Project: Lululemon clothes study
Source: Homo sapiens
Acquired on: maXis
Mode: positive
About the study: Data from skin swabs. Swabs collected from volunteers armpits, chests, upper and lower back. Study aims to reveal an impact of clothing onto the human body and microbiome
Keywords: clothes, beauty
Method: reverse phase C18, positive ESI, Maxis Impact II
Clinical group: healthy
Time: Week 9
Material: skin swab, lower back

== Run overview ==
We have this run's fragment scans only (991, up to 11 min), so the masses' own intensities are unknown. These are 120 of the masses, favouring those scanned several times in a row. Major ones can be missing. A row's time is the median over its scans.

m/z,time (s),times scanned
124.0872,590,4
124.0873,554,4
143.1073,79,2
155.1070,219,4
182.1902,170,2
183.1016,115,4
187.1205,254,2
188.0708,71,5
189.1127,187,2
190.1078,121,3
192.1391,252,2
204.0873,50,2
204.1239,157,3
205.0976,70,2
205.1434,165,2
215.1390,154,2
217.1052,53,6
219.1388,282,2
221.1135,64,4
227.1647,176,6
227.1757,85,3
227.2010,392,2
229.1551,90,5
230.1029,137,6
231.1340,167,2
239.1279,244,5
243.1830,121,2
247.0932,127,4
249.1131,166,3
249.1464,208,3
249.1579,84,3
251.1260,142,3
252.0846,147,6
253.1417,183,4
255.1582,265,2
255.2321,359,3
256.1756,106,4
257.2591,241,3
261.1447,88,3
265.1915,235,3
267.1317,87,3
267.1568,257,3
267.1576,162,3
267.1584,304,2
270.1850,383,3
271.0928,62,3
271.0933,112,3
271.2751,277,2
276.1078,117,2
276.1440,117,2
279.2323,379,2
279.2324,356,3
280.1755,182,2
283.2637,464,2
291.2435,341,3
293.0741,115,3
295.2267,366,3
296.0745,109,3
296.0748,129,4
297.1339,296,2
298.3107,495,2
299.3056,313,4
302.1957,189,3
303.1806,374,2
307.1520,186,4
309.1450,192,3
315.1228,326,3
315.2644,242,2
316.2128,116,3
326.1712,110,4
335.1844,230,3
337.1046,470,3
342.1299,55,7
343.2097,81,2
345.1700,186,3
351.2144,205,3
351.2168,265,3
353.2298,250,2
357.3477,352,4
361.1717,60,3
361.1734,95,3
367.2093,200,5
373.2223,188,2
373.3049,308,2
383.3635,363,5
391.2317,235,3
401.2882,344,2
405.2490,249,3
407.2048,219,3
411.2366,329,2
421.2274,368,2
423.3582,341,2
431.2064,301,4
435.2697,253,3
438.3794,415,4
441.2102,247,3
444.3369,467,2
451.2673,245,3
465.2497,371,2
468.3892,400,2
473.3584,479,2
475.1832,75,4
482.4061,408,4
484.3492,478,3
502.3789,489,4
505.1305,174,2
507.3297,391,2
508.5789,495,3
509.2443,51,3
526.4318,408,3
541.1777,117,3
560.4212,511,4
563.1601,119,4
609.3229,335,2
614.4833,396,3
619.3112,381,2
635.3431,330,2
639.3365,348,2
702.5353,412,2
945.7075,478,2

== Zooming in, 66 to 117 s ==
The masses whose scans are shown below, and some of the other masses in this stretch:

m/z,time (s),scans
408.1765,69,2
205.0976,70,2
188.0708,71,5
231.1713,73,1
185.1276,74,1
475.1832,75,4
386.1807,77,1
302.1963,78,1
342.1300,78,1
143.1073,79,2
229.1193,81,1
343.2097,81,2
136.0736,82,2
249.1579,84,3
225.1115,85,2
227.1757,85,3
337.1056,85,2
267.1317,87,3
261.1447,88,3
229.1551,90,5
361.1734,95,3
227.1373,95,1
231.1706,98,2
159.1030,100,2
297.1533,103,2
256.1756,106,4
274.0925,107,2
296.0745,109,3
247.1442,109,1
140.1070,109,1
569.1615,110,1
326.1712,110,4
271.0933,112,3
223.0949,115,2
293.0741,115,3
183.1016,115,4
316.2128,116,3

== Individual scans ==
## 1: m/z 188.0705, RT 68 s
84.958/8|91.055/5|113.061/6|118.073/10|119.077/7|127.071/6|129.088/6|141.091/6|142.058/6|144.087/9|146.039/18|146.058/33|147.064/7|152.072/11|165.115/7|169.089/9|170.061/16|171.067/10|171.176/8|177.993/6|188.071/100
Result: Tentative composition C11H10NO2+.

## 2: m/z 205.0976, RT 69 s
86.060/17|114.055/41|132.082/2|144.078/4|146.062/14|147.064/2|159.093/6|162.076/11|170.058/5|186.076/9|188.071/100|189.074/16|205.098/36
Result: [M+H]+ of C11H12N2O2; best candidate, uncertain: Tryptophan, NC(Cc1c[nH]c2ccccc12)C(=O)O. Likely class: Indoles and derivatives.
Fragment ions:
- 86.060: C4H8NO+
- 114.055: C5H8NO2+ (C6H5N lost)
- 146.062: C9H8NO+ (C2H5NO lost)
- 159.093: C10H11N2+ (CH2O2 lost)
- 170.058: C11H8NO+ (H2O + NH3 lost)
- 188.071: C11H10NO2+ (NH3 lost)
- 205.098: C11H13N2O2+ (precursor)
Structure candidates for C11H12N2O2 [M+H]+, most likely first:
- Tryptophan, NC(Cc1c[nH]c2ccccc12)C(=O)O: 0.64
- 2-(1H-indol-3-ylmethylamino)acetic acid, O=C(O)CNCc1c[nH]c2ccccc12: 0.18
- other: 0.18

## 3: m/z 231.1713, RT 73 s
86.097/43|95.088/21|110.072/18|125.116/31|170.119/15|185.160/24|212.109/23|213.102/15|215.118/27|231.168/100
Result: Composition C11H23N2O3+; not identified further. A better scan would help confirm this.

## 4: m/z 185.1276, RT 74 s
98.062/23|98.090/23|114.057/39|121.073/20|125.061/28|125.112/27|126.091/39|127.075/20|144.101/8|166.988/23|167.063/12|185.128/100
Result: Tentative composition C9H17N2O2+.

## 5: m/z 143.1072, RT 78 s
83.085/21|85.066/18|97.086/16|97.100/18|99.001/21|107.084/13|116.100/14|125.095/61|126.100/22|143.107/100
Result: C8H15O2+; most likely C8H14O2 as [M+H]+. No structure assigned. Likely class: Lactones.
Fragment ions:
- 83.085: C6H11+ (C2H4O2 lost)
- 85.066: C5H9O+ (C3H6O lost)
- 97.100: C7H13+ (CH2O2 lost)
- 125.095: C8H13O+ (H2O lost)
- 143.107: C8H15O2+ (precursor)
Structure candidates for C8H14O2 [M+H]+, most likely first:
- CCCC1CCCC(=O)O1: 0.24
- gamma-Octanolactone, CCCCC1CCC(=O)O1: 0.12
- other: 0.64

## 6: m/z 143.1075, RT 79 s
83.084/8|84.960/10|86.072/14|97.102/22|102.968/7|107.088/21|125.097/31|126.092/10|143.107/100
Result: C8H15O2+; most likely C8H14O2 as [M+H]+. No structure assigned. Likely class: Lactones. A better scan would help confirm this.
Fragment ions:
- 97.102: C7H13+ (CH2O2 lost)
- 125.097: C8H13O+ (H2O lost)
- 143.107: C8H15O2+ (precursor)
Structure candidates for C8H14O2 [M+H]+, most likely first:
- CCCC1CCCC(=O)O1: 0.25
- gamma-Octanolactone, CCCCC1CCC(=O)O1: 0.06
- 4,6-dimethyloxepan-2-one, CC1COC(=O)CC(C)C1: 0.05
- other: 0.64

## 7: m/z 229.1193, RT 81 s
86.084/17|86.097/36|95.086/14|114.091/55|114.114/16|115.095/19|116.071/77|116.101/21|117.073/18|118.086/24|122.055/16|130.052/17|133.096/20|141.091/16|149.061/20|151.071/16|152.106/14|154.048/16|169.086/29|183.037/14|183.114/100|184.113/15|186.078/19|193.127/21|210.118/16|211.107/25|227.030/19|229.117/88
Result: Tentative composition C10H17N2O4+.
Fragment ions:
- 86.097: C5H12N+
- 95.086: C7H11+
- 114.091: C6H12NO+
- 116.071: C5H10NO2+
- 118.086: C5H12NO2+
- 130.052: C5H8NO3+ (C5H9NO lost)
- 133.096: C5H13N2O2+ (C5H4O2 lost)
- 141.091: C8H13O2+ (C2H4N2O2 lost)
- 149.061: C9H9O2+
- 151.071: C4H11N2O4+ (C6H6 lost)
- 152.106: C9H14NO+ (CH3NO3 lost)
- 169.086: C9H13O3+ (CH4N2O lost)
- 183.114: C9H15N2O2+ (CH2O2 lost)
- 186.078: C8H12NO4+ (C2H5N lost)
- 211.107: C10H15N2O3+ (H2O lost)
- 229.117: C10H17N2O4+ (precursor)
Structure candidates for C10H16N2O4 [M+H]+, most likely first:
- Pyroglutamylvaline, CC(C)C(NC(=O)C1CCC(=O)N1)C(=O)O: 0.10
- other: 0.90

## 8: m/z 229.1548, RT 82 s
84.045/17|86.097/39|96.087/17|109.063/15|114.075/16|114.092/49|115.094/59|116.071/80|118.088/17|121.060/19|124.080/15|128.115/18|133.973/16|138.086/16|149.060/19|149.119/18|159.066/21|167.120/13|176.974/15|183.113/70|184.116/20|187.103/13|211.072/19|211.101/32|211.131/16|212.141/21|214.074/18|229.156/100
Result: Tentative composition C11H21N2O3+. A better scan would help confirm this.

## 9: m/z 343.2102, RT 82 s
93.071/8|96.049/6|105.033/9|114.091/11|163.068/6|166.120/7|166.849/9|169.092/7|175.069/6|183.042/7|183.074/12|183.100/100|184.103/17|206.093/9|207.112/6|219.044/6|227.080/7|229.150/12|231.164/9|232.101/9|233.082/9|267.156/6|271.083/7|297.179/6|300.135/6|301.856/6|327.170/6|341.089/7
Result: Composition C16H32NaO6+; not identified further. A better scan would help confirm this.
Fragment ions:
- 93.071: C7H9+

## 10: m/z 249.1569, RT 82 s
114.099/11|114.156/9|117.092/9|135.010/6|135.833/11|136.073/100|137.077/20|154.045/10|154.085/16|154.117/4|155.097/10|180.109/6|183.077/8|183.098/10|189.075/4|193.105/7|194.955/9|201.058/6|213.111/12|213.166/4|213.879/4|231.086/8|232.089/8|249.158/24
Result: Composition C12H22N2NaO2+; not identified further. A better scan would help confirm this.
Fragment ions:
- 117.092: C6H13O2+
- 136.073: C6H11NNaO+
- 249.158: C12H22N2NaO2+ (precursor)

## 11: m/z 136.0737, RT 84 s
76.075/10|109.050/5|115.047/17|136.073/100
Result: Tentative composition C6H11NNaO+. A better scan would help confirm this.

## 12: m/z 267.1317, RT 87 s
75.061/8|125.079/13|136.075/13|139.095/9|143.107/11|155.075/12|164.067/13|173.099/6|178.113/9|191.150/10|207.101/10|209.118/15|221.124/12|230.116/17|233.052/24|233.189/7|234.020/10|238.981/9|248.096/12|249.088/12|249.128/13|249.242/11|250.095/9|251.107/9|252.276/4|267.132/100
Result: Tentative composition C13H19N2O4+. This spectrum alone may not be enough to confirm it.

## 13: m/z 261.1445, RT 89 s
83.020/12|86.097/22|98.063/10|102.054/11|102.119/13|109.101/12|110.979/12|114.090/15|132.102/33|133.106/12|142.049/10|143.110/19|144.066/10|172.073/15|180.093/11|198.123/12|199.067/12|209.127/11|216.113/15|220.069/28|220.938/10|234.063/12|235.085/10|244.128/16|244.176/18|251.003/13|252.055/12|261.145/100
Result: Tentative composition C11H21N2O5+. A better scan would help confirm this.

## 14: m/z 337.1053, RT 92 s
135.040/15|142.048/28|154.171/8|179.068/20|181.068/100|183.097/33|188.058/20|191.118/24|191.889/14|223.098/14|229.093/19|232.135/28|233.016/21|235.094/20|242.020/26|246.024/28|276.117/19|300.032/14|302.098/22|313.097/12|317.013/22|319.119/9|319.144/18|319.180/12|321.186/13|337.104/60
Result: Composition C18H18NaO5+; not identified further. This ion alone may not settle the call. Some main peaks are unassigned, so the spectrum may be mixed.

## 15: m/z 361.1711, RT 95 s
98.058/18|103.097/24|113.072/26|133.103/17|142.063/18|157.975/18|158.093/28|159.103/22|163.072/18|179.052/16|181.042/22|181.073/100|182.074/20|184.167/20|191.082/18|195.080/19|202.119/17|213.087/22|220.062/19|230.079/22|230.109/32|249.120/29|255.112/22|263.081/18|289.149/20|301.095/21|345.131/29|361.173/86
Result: Losses from the precursor: C8H13NO5 to 158.093. By mass alone: 113.072 C5H9N2O+, 103.097 C3H11N4+.

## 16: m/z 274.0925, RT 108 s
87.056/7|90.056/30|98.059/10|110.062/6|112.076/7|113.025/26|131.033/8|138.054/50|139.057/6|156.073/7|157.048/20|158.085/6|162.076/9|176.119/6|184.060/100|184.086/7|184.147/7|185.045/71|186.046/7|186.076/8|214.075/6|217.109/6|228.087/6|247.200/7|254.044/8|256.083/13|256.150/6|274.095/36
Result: Tentative composition C11H16NO7+.
Fragment ions:
- 90.056: C3H8NO2+
- 98.059: C5H8NO+
- 110.062: C6H8NO+
- 112.076: C6H10NO+
- 131.033: C5H7O4+
- 138.054: C7H8NO2+
- 157.048: C7H9O4+
- 162.076: C6H12NO4+
- 184.060: C8H10NO4+ (C3H6O3 lost)
- 185.045: C8H9O5+ (C3H7NO2 lost)
- 186.076: C8H12NO4+ (C3H4O3 lost)
- 228.087: C10H14NO5+ (CH2O2 lost)
- 256.083: C11H14NO6+ (H2O lost)
- 274.095: C11H16NO7+ (precursor)

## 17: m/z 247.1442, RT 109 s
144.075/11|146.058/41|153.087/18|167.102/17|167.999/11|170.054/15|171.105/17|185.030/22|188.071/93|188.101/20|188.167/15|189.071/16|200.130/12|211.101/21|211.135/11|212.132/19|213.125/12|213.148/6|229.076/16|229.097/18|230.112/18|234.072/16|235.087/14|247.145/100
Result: Tentative composition C14H19N2O2+.

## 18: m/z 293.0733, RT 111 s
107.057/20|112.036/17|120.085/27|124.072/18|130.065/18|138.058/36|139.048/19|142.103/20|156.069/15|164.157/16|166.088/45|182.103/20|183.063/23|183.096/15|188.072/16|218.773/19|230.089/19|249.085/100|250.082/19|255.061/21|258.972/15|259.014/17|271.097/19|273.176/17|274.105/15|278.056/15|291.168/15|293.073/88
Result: Composition C11H14N2NaO6+; not identified further. This ion alone may not settle the call.

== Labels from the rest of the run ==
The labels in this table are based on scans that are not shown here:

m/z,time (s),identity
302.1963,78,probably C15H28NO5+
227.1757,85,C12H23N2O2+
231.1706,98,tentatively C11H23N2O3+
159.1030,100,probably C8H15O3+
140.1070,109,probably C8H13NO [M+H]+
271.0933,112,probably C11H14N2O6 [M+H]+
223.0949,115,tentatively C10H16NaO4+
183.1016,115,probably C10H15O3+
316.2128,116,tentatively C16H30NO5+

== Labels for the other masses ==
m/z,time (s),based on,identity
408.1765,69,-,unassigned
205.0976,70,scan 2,"tentatively Tryptophan, C11H12N2O2 [M+H]+"
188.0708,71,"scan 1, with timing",probably [M+H-NH3]+ of the molecule that gives 205.0976 (tentatively Tryptophan)
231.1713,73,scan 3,probably C11H23N2O3+
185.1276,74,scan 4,tentatively C9H17N2O2+
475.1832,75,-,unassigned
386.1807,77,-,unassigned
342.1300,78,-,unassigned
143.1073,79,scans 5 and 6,probably C8H14O2 [M+H]+
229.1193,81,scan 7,tentatively C10H17N2O4+
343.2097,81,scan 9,probably C16H32NaO6+
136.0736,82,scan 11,tentatively C6H11NNaO+
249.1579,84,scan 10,probably C12H22N2NaO2+
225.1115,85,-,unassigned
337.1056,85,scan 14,probably C18H18NaO5+ (the spectrum may be mixed)
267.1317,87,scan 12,tentatively C13H19N2O4+
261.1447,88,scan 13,tentatively C11H21N2O5+
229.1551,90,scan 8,tentatively C11H21N2O3+
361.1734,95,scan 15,unassigned
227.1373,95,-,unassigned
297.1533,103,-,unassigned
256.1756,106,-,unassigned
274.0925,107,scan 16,tentatively C11H16NO7+
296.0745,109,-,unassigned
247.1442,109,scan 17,tentatively C14H19N2O2+
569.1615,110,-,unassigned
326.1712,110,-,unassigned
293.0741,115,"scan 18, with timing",probably [M+Na]+ of the molecule that gives 271.0933 (C11H14N2O6)

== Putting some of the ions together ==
- At 70 s, 2 masses probably come from one molecule, tentatively Tryptophan (C11H12N2O2): 205.0976 [M+H]+ and 188.0708 [M+H-NH3]+.
- At 112 s, 2 masses probably come from one molecule, C11H14N2O6: 271.0933 [M+H]+ and 293.0741 [M+Na]+.